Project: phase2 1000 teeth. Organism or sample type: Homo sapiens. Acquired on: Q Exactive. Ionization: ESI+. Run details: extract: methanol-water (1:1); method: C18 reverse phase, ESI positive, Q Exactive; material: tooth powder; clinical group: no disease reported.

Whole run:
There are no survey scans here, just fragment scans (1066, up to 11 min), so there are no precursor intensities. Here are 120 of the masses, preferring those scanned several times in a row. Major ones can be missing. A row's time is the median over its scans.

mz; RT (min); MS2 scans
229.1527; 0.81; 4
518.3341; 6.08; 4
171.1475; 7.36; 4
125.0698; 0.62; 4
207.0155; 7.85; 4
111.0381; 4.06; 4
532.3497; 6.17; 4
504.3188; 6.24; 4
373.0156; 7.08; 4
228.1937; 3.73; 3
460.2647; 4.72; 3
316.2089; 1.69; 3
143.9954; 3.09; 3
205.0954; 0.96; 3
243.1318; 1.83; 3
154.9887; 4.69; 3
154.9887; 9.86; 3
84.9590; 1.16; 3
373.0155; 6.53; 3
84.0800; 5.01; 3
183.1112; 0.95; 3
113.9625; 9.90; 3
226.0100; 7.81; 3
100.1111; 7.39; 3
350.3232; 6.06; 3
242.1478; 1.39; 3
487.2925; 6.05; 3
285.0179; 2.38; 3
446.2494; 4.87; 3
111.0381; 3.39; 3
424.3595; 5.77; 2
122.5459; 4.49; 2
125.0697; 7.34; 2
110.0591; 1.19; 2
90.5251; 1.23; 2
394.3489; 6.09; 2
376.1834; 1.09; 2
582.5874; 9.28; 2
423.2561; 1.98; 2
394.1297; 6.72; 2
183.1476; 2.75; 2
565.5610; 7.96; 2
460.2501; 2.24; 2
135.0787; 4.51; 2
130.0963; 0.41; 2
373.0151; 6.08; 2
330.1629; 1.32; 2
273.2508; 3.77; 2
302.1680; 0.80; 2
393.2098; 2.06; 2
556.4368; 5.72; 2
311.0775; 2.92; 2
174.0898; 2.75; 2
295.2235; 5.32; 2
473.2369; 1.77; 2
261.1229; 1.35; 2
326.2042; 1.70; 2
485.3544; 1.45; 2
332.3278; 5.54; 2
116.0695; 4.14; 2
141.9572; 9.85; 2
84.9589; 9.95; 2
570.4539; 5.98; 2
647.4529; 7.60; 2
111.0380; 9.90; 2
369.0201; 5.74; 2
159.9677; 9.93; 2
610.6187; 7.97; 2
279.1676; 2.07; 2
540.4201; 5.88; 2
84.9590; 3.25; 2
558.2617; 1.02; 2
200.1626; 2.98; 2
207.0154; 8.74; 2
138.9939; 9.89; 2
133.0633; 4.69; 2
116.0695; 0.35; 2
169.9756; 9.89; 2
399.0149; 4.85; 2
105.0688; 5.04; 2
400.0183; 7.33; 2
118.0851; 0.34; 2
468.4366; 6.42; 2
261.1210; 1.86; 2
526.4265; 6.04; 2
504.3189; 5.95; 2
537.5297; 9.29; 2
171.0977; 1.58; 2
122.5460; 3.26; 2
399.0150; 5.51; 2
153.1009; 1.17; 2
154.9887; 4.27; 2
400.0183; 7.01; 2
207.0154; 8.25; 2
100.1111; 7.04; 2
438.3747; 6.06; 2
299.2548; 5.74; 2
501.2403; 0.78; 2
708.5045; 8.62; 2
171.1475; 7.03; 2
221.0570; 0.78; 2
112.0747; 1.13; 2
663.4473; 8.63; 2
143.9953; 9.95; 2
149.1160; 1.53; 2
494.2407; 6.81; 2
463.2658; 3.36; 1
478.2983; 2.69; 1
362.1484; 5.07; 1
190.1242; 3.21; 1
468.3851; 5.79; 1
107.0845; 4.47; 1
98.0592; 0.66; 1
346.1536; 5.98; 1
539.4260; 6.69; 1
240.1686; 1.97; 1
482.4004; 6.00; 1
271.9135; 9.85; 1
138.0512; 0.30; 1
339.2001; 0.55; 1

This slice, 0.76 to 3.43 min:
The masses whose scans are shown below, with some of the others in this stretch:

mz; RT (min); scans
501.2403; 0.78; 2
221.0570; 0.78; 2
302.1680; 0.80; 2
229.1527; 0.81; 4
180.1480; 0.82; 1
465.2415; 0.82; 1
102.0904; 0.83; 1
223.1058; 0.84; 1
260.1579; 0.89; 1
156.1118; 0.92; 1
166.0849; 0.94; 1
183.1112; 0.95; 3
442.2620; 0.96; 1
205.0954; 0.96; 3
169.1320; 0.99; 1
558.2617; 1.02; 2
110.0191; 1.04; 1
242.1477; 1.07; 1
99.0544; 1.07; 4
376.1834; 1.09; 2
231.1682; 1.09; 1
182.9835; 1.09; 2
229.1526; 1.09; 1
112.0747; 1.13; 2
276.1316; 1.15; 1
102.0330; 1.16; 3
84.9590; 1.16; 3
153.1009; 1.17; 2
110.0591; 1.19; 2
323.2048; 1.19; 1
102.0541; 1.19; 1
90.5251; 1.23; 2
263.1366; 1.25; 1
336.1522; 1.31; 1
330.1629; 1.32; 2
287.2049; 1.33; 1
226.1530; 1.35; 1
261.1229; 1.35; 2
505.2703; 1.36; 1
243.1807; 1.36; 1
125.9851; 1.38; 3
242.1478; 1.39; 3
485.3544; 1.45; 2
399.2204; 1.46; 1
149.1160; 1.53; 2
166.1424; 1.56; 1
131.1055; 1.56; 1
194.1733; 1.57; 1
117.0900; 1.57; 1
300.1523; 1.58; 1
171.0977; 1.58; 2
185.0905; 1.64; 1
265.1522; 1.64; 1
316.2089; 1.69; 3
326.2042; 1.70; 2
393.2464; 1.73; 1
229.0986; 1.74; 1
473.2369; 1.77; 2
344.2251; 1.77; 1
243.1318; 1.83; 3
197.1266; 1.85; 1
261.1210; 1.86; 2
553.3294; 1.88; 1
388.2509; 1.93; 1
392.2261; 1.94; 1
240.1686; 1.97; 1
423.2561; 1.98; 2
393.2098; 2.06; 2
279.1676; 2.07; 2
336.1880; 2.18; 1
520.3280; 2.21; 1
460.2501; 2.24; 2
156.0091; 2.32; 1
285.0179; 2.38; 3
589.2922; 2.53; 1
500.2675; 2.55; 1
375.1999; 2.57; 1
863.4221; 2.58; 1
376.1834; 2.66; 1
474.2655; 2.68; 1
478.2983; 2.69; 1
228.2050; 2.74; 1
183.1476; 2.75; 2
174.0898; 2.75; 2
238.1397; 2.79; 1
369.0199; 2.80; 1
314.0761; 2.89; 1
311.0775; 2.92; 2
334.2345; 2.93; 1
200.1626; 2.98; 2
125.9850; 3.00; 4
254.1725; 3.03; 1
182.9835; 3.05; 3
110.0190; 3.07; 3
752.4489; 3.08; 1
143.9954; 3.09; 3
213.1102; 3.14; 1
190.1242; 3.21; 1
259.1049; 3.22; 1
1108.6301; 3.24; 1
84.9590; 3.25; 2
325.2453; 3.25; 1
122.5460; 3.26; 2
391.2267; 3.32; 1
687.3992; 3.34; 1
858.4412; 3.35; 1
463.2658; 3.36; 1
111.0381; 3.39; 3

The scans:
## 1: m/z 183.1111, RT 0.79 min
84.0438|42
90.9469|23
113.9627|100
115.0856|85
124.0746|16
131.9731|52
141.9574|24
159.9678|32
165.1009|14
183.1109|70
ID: Tentative composition C9H15N2O2+. Much of the strong signal is not assigned to this ion.

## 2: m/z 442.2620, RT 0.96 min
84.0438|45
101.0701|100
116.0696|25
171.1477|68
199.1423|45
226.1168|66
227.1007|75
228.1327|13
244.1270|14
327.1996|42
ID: Likely formula C20H35N5O6 ([M+H]+, ion C20H36N5O6+). (p = 1.00). Likely class: Carboxylic acids and derivatives.
Peak assignments: 327.1996: C15H27N4O4+; 244.1270: C10H18N3O4+; 228.1327: C10H18N3O3+; 227.1007: C10H15N2O4+; 226.1168: C10H16N3O3+; 199.1423: C10H19N2O2+; 171.1477: C9H19N2O+; 116.0696: C5H10NO2+; 101.0701: C4H9N2O+; 84.0438: C4H6NO+
Ranked candidates for C20H35N5O6 [M+H]+: CC(C)C(N)C(=O)NC(C(=O)NC(CCC(N)=O)C(=O)N1CCCC1C(=O)O)C(C)C (in silico), p=0.21; not listed, p=0.79

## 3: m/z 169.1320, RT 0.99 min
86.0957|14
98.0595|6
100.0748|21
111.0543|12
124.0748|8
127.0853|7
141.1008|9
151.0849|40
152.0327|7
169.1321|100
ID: Likely formula C9H16N2O ([M+H]+, ion C9H17N2O+). (p = 0.77).
Peak assignments: 169.1321: precursor; 141.1008: C7H13N2O+ loss of C2H4; 127.0853: C6H11N2O+ loss of C3H6; 124.0748: C7H10NO+ loss of C2H7N; 111.0543: C5H7N2O+ loss of C4H10; 100.0748: C5H10NO+ loss of C4H7N; 98.0595: C5H8NO+ loss of C4H9N; 86.0957: C5H12N+ loss of C4H5NO

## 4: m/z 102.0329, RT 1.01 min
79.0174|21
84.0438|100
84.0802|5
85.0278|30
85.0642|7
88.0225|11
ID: Not annotated.

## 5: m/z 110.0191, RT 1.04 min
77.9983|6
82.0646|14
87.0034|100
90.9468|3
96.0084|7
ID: Reads as inorganic or metal-containing ion. A better scan would help confirm this. (p = 0.90)

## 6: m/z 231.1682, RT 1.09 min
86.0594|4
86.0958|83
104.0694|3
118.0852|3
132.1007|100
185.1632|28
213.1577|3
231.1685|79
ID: Likely formula C11H22N2O3 ([M+H]+, ion C11H23N2O3+). (p = 0.99). Likely class: Carboxylic acids and derivatives.
Peak assignments: 231.1685: precursor; 185.1632: C10H21N2O+ loss of CH2O2; 132.1007: C6H14NO2+ loss of C5H9NO; 86.0958: C5H12N+
Ranked candidates for C11H22N2O3 [M+H]+: Valylleucine, CC(C)CC(NC(=O)C(N)C(C)C)C(=O)O, p=0.25; ValylIsoleucine, CCC(C)C(NC(=O)C(N)C(C)C)C(=O)O, p=0.11; Leucylvaline, CC(C)CC(N)C(=O)NC(C(=O)O)C(C)C, p=0.04; not listed, p=0.60

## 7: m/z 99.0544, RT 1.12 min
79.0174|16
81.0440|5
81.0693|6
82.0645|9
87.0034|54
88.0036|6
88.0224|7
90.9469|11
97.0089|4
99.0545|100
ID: Composition C4H7N2O+; not identified further. A better scan would help confirm this.

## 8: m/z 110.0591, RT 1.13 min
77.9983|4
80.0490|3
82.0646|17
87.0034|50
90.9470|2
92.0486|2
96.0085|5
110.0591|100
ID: Tentative composition C6H8NO+.

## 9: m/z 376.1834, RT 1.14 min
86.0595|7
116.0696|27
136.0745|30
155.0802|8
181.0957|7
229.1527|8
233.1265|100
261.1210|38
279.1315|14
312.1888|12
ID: Tentative formulas, best first: C19H26N3O5+ 0.79. The first would be C19H25N3O5 as [M+H]+. Assuming C19H26N3O5+: peaks explained: 279.1315 C14H19N2O4+, 261.1210 C14H17N2O3+, 233.1265 C13H17N2O2+, 229.1527 C11H21N2O3+, 181.0957 C9H13N2O2+, 155.0802 C7H11N2O2+, 136.0745 C8H10NO+, 116.0696 C5H10NO2+, 86.0595 C4H8NO+.

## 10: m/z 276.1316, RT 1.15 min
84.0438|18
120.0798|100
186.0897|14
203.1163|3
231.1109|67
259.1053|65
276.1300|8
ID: Composition C14H18N3O3+; not identified further. (p = 1.00).
Peak assignments: 276.1300: precursor; 259.1053: C14H15N2O3+ loss of NH3; 231.1109: C13H15N2O2+ loss of CH3NO; 186.0897: C12H12NO+ loss of C2H6N2O2; 120.0798: C8H10N+; 84.0438: C4H6NO+

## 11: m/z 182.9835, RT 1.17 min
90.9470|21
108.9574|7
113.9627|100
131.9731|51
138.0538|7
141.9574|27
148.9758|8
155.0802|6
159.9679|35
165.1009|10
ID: Likely iron adduct ion: FeC5H7N2O2+. (p = 0.91)

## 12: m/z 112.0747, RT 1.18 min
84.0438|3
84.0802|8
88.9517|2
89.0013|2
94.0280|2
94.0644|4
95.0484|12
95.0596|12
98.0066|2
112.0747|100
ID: Likely formula C6H9NO ([M+H]+, ion C6H10NO+). (p = 0.87).
Peak assignments: 112.0747: precursor; 95.0484: C6H7O+ loss of NH3; 94.0644: C6H8N+ loss of H2O; 84.0802: C5H10N+ loss of CO; 84.0438: C4H6NO+ loss of C2H4
Ranked candidates for C6H9NO [M+H]+: 5-Imino-2-methyl-1-cyclopenten-1-ol, CC1=C(O)C(=N)CC1, p=0.12; 3-methyl-3,4-dihydro-1H-pyridin-2-one, CC1CC=CNC1=O, p=0.04; 3-amino-2-methylcyclopent-2-en-1-one, CC1=C(N)CCC1=O, p=0.03; not listed, p=0.81

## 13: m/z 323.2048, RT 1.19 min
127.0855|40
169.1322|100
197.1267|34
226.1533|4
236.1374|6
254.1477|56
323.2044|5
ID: Tentative composition C16H27N4O3+. (p = 0.83).
Peak assignments: 323.2044: precursor; 254.1477: C12H20N3O3+ loss of C4H7N; 236.1374: C12H18N3O2+ loss of C4H9NO; 197.1267: C10H17N2O2+; 169.1322: C9H17N2O+; 127.0855: C6H11N2O+

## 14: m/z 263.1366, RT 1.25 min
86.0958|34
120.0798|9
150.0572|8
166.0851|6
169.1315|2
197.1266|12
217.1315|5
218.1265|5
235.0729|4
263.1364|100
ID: Likely formula C14H18N2O3 ([M+H]+, ion C14H19N2O3+). A better scan would help confirm this. (p = 0.72).
Peak assignments: 263.1364: precursor; 217.1315: C13H17N2O+ loss of CH2O2; 197.1266: C10H17N2O2+ loss of C4H2O; 166.0851: C9H12NO2+ loss of C5H7NO; 120.0798: C8H10N+; 86.0958: C5H12N+

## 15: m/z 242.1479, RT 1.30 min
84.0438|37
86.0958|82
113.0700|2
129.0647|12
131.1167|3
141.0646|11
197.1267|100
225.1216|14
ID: Tentatively CC(C)CC1NC(=O)C(CCC(N)=O)NC1=O or a related isomer (C11H19N3O3, [M+H]+). (p = 0.63). Likely class: Carboxylic acids and derivatives.
Peak assignments: 225.1216: C11H17N2O3+ loss of NH3; 197.1267: C10H17N2O2+ loss of CH3NO; 141.0646: C6H9N2O2+; 129.0647: C5H9N2O2+; 86.0958: C5H12N+; 84.0438: C4H6NO+

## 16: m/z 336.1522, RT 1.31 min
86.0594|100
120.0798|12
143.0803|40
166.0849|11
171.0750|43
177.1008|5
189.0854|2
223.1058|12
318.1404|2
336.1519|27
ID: Likely formula C16H21N3O5 ([M+H]+, ion C16H22N3O5+). (p = 0.99). Likely class: Carboxylic acids and derivatives.
Peak assignments: 336.1519: precursor; 223.1058: C11H15N2O3+; 177.1008: C10H13N2O+; 171.0750: C7H11N2O3+; 166.0849: C9H12NO2+; 143.0803: C6H11N2O2+; 120.0798: C8H10N+; 86.0594: C4H8NO+
Ranked candidates for C16H21N3O5 [M+H]+: O=C(CNC(=O)C1CC(O)CN1)NC(Cc1ccccc1)C(=O)O (in silico), p=0.22; not listed, p=0.78

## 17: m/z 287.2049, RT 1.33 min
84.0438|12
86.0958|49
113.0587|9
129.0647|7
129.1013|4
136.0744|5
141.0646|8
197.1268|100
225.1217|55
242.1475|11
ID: Tentative formulas, best first: C13H27N4O3+ 0.54. The first would be C13H26N4O3 as [M+H]+. Assuming C13H27N4O3+: peaks explained: 242.1475 C11H20N3O3+, 197.1268 C10H17N2O2+, 141.0646 C6H9N2O2+, 136.0744 C8H10NO+, 129.1013 C6H13N2O+, 129.0647 C5H9N2O2+, 113.0587 C6H9O2+, 86.0958 C5H12N+, 84.0438 C4H6NO+. Neutral losses: C2H7N to 242.1475.

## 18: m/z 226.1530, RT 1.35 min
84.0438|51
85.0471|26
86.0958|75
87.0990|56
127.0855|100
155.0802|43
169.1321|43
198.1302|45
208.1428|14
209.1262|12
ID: Likely formula C11H19N3O2 ([M+H]+, ion C11H20N3O2+). (p = 0.86). Likely class: Carboxylic acids and derivatives.
Peak assignments: 209.1262: C11H17N2O2+ loss of NH3; 208.1428: C11H18N3O+ loss of H2O; 169.1321: C9H17N2O+ loss of C2H3NO; 155.0802: C7H11N2O2+ loss of C4H9N; 127.0855: C6H11N2O+ loss of C5H9NO; 86.0958: C5H12N+; 84.0438: C4H6NO+
Ranked candidates for C11H19N3O2 [M+H]+: NCC(=O)N1CCCC1C(=O)N1CCCC1 (in silico), p=0.10; not listed, p=0.90

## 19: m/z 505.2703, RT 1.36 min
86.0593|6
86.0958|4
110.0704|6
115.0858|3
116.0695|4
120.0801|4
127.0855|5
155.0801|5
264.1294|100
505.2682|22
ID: Appears at about the same time as scan 15, and the two masses fit one molecule, C11H19N3O3, as [M+H]+ there and [2M+Na]+ here. That would make the ion C22H38N6NaO6+.
Peak assignments: 505.2682: precursor; 264.1294: C11H19N3NaO3+; 155.0801: C7H11N2O2+; 127.0855: C6H11N2O+; 120.0801: C8H10N+; 116.0695: C5H10NO2+; 110.0704: C5H8N3+; 86.0958: C5H12N+; 86.0593: C4H8NO+

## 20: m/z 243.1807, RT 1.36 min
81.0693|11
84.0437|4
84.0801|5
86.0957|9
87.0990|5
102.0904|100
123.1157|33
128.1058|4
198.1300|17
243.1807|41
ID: By mass alone: 123.1157 C9H15+, 102.0904 C5H12NO+, 86.0957 C5H12N+, 84.0801 C5H10N+, 81.0693 C6H9+.

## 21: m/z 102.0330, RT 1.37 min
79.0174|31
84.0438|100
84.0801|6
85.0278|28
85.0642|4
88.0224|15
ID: No confident match or formula.

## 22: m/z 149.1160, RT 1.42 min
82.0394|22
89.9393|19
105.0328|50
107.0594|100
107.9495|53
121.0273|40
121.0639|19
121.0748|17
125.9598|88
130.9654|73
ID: Unassigned.

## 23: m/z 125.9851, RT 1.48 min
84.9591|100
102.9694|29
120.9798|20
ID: Likely calcium adduct ion: CaC3H4NO2+. (p = 0.65)

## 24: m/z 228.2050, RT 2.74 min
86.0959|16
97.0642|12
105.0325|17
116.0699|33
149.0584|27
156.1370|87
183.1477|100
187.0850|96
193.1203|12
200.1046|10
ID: Likely formula C12H25N3O ([M+H]+, ion C12H26N3O+). A better scan would help confirm this. (p = 0.77).
Peak assignments: 183.1477: C10H19N2O+ loss of C2H7N; 156.1370: C9H18NO+ loss of C3H8N2; 105.0325: C7H5O+; 97.0642: C6H9O+; 86.0959: C5H12N+

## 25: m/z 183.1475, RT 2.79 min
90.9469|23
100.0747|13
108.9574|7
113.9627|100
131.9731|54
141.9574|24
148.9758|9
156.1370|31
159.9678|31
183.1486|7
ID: Tentative composition C10H19N2O+. A better scan would help confirm this. Much of the strong signal is not assigned to this ion.

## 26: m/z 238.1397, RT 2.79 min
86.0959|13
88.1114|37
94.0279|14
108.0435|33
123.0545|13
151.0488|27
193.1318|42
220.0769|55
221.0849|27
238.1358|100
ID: Composition C11H21NNaO3+; not identified further. This ion alone may not settle the call.

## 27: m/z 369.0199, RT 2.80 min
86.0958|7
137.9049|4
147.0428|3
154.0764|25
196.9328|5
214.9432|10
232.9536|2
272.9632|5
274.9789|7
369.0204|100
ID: Formula C18H13BrN2O2 ([M+H]+), rings plus double bonds: 13. No structure assigned.
Peak assignments: 369.0204: precursor; 274.9789: C12H8BrN2O+ loss of C6H6O; 272.9632: C12H6BrN2O+ loss of C6H8O; 214.9432: C6H4BrN2O2+; 154.0764: C12H10+•; 147.0428: C9H7O2+

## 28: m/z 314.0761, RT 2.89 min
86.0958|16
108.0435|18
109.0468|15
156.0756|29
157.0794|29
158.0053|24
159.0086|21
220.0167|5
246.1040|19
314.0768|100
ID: By mass alone: 156.0756 C6H10N3O2+, 108.0435 C6H6NO+, 86.0958 C5H12N+. Possible markers: 86.0958 (leucine or isoleucine immonium).

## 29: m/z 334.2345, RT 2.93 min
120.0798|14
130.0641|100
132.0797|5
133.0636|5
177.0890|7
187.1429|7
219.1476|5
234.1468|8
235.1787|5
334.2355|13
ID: Tentative composition C20H32NO3+. (p = 0.69).
Peak assignments: 334.2355: precursor; 234.1468: C14H20NO2+; 177.0890: C11H13O2+; 133.0636: C9H9O+; 132.0797: C9H10N+; 130.0641: C9H8N+; 120.0798: C8H10N+

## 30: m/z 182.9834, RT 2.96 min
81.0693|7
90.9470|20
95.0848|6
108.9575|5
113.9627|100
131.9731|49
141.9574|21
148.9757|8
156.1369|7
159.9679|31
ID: Reads as inorganic or metal-containing ion. (p = 0.80)

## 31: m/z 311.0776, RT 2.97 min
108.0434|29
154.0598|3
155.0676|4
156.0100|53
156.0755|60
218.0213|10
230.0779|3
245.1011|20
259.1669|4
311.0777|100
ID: Likely Sulfadimethoxine, COc1cc(NS(=O)(=O)c2ccc(N)cc2)nc(OC)n1 (C12H14N4O4S, [M+H]+). (p = 0.78).
Peak assignments: 311.0777: precursor; 245.1011: C12H13N4O2+ loss of H2O2S; 218.0213: C6H8N3O4S+ loss of C6H7N; 156.0755: C6H10N3O2+; 156.0100: C6H6NO2S+; 154.0598: C6H8N3O2+; 108.0434: C6H6NO+
Ranked candidates for C12H14N4O4S [M+H]+: Sulfadimethoxine, COc1cc(NS(=O)(=O)c2ccc(N)cc2)nc(OC)n1, p=0.78; sulphamoprine, COc1cc(OC)nc(NS(=O)(=O)c2ccc(N)cc2)n1, p=0.09; Sulfadoxine, COc1ncnc(NS(=O)(=O)c2ccc(N)cc2)c1OC, p=0.05; not listed, p=0.08

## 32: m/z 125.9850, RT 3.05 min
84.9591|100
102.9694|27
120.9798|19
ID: Likely calcium adduct ion: CaC3H4NO2+. (p = 0.65)

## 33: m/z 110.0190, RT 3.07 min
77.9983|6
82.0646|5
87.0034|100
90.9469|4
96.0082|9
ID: Reads as inorganic or metal-containing ion. A better scan would help confirm this. (p = 0.90)

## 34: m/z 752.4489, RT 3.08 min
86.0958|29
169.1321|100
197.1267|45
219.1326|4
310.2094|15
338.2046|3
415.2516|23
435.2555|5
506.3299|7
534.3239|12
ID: By mass alone: 169.1321 C9H17N2O+, 86.0958 C5H12N+. Possible markers: 86.0958 (leucine or isoleucine immonium).

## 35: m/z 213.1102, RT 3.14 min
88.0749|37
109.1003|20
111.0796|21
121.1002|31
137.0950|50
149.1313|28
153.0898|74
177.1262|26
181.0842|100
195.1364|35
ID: Likely formula C11H16O4 ([M+H]+, ion C11H17O4+). (p = 0.86).
Peak assignments: 181.0842: C10H13O3+ loss of CH4O; 153.0898: C9H13O2+ loss of C2H4O2; 137.0950: C9H13O+ loss of C2H4O3; 121.1002: C9H13+ loss of C2H4O4; 111.0796: C7H11O+; 109.1003: C8H13+

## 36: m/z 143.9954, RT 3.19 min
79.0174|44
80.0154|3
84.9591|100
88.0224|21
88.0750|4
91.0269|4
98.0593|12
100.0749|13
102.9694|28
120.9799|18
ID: Likely calcium adduct ion: CaC3H6NO3+. (p = 0.58)

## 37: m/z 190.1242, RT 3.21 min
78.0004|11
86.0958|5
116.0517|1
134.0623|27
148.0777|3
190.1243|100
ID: Likely formula C9H19NOS ([M+H]+, ion C9H20NOS+). (p = 0.87).
Peak assignments: 190.1243: precursor; 148.0777: C6H14NOS+ loss of C3H6; 134.0623: C5H12NOS+ loss of C4H8; 86.0958: C5H12N+; 78.0004: CH4NOS+

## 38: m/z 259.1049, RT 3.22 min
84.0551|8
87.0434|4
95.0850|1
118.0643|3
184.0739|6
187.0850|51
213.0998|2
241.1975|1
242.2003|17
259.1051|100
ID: Tentative composition C14H15N2O3+. (p = 0.77).
Peak assignments: 259.1051: precursor; 187.0850: C11H11N2O+ loss of C3H4O2; 118.0643: C8H8N+; 87.0434: C4H7O2+

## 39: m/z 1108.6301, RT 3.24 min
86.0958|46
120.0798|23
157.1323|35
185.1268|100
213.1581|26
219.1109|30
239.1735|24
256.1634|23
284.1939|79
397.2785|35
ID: By mass alone: 157.1323 C8H17N2O+, 120.0798 C8H10N+, 86.0958 C5H12N+. Possible markers: 120.0798 (phenylalanine immonium), 86.0958 (leucine or isoleucine immonium).

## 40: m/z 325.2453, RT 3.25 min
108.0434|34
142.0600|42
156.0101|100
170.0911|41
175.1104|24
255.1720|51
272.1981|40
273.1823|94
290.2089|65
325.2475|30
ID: Neutral losses: H2O + NH3 to 290.2089. By mass alone: 108.0434 C6H6NO+.

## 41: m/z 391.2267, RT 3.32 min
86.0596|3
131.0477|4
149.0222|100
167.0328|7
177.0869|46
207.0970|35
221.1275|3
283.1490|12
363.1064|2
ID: Likely Hexa(methoxymethyl)melamine, COCN(COC)c1nc(N(COC)COC)nc(N(COC)COC)n1 (C15H30N6O6, [M+H]+). (p = 0.78).
Peak assignments: 207.0970: C8H11N6O+; 177.0869: C7H9N6+; 149.0222: C8H5O3+
Ranked candidates for C15H30N6O6 [M+H]+: Hexa(methoxymethyl)melamine, COCN(COC)c1nc(N(COC)COC)nc(N(COC)COC)n1, p=0.78; not listed, p=0.22

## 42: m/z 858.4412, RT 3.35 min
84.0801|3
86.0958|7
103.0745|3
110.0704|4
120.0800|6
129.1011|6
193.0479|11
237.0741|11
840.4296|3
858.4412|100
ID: Neutral losses: H2O to 840.4296. By mass alone: 129.1011 C6H13N2O+, 120.0800 C8H10N+, 110.0704 C5H8N3+, 103.0745 C5H11O2+, 86.0958 C5H12N+, 84.0801 C5H10N+. Possible markers: 120.0800 (phenylalanine immonium), 110.0704 (histidine immonium), 86.0958 (leucine or isoleucine immonium).

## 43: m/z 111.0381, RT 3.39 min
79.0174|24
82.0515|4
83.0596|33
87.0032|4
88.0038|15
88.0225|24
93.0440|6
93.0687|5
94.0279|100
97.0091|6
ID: No confident match or formula.

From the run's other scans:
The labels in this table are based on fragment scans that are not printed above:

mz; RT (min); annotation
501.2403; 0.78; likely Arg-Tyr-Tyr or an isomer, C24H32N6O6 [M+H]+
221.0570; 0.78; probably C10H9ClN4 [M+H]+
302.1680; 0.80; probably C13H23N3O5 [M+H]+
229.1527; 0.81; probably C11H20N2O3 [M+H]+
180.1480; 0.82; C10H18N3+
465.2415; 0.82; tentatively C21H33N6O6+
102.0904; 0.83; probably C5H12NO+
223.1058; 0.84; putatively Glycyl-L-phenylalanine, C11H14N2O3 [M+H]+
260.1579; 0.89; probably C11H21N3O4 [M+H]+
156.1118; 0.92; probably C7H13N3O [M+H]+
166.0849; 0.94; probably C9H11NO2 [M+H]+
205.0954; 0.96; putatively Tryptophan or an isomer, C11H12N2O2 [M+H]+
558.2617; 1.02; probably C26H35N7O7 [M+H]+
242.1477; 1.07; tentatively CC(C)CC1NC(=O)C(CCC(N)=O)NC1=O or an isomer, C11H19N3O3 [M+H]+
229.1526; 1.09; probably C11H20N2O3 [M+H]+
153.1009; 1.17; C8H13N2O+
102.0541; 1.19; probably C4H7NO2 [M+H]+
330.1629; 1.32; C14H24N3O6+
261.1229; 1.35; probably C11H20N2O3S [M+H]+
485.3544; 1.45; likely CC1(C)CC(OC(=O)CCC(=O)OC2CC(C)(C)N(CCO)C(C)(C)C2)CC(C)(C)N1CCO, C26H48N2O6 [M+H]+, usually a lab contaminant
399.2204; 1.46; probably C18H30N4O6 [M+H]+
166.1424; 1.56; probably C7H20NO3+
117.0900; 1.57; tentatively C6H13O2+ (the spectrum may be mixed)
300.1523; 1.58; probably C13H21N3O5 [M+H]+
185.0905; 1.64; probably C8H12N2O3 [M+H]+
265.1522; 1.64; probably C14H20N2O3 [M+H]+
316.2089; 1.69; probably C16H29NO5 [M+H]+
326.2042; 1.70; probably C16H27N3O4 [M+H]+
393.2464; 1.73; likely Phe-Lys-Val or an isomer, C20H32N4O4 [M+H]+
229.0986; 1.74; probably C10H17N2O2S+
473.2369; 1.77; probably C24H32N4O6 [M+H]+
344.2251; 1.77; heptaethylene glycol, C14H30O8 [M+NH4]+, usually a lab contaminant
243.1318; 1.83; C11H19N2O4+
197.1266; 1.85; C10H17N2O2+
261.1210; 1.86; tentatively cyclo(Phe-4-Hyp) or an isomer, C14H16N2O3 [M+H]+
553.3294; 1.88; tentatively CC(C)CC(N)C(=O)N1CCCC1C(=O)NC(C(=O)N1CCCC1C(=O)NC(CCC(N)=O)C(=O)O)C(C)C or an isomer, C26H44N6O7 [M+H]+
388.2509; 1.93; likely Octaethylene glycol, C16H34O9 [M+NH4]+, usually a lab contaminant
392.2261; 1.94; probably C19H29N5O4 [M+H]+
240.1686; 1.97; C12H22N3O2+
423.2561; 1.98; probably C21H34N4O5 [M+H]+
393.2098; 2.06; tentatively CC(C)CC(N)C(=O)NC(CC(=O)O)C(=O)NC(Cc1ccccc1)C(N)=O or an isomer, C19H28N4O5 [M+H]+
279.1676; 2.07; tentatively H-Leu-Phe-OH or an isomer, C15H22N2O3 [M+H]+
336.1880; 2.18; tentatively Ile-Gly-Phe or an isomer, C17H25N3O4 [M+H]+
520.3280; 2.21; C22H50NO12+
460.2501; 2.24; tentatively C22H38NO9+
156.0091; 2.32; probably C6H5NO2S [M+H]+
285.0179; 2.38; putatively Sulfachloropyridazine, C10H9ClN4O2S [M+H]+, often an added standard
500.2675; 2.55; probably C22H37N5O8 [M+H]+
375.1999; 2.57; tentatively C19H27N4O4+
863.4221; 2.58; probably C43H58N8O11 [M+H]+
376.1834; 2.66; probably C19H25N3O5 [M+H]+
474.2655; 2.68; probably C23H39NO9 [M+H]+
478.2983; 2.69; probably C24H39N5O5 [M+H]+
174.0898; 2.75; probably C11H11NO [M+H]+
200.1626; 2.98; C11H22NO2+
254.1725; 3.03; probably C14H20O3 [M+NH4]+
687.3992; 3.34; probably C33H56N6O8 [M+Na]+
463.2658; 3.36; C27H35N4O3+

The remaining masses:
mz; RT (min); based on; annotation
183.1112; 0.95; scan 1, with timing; probably [M+NH4]+ of the molecule that gives 166.0849 (C9H11NO2)
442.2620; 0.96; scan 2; probably C20H35N5O6 [M+H]+
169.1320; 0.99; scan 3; probably C9H16N2O [M+H]+
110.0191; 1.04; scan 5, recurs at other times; probably an inorganic or metal-containing ion (perhaps background, or a peak's tail)
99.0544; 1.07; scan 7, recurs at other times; probably C4H7N2O+ (perhaps background, or a peak's tail)
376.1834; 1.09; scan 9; not assigned
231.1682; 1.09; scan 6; probably C11H22N2O3 [M+H]+
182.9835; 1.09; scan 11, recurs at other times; probably an iron adduct ion (perhaps background, or a peak's tail)
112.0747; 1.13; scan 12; probably C6H9NO [M+H]+
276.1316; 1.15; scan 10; C14H18N3O3+
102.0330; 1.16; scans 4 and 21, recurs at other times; not assigned (perhaps background, or a peak's tail)
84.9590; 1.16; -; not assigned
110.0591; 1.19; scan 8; tentatively C6H8NO+
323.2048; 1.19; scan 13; tentatively C16H27N4O3+
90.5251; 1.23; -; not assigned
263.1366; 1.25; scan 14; probably C14H18N2O3 [M+H]+
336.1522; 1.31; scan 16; probably C16H21N3O5 [M+H]+
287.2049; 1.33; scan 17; not assigned
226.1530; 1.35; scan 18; probably C11H19N3O2 [M+H]+
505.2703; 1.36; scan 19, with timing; probably [2M+Na]+ of the molecule that gives 242.1478 (tentatively CC(C)CC1NC(=O)C(CCC(N)=O)NC1=O or an isomer)
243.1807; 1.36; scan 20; not assigned
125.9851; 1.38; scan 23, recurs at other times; probably a calcium adduct ion (perhaps background, or a peak's tail)
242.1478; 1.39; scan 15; tentatively CC(C)CC1NC(=O)C(CCC(N)=O)NC1=O or an isomer, C11H19N3O3 [M+H]+
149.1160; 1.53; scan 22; not assigned
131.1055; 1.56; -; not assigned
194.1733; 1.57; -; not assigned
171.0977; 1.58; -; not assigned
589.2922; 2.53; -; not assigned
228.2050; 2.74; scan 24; probably C12H25N3O [M+H]+
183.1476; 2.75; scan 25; tentatively C10H19N2O+ (the spectrum may be mixed)
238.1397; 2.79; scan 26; probably C11H21NNaO3+
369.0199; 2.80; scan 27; probably C18H13BrN2O2 [M+H]+
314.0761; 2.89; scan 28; not assigned
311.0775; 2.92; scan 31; likely Sulfadimethoxine, C12H14N4O4S [M+H]+, often an added standard
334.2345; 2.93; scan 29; tentatively C20H32NO3+
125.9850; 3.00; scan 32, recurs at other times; probably a calcium adduct ion (perhaps background, or a peak's tail)
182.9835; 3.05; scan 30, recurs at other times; probably an inorganic or metal-containing ion (perhaps background, or a peak's tail)
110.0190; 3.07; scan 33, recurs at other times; probably an inorganic or metal-containing ion (perhaps background, or a peak's tail)
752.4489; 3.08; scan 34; not assigned
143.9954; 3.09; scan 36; probably a calcium adduct ion
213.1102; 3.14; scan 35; probably C11H16O4 [M+H]+
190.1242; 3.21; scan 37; probably C9H19NOS [M+H]+
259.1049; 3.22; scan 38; tentatively C14H15N2O3+
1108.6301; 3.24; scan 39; not assigned
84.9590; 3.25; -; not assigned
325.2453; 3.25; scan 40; not assigned
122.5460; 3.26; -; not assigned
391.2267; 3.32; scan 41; likely Hexa(methoxymethyl)melamine, C15H30N6O6 [M+H]+, usually a lab contaminant
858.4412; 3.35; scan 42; not assigned
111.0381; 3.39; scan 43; not assigned

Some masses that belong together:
- At 0.94 min, 2 masses probably come from one molecule, C9H11NO2: 166.0849 [M+H]+ and 183.1112 [M+NH4]+.
- At 1.39 min, 2 masses probably come from one molecule, tentatively CC(C)CC1NC(=O)C(CCC(N)=O)NC1=O or an isomer (C11H19N3O3): 242.1478 [M+H]+ and 505.2703 [2M+Na]+.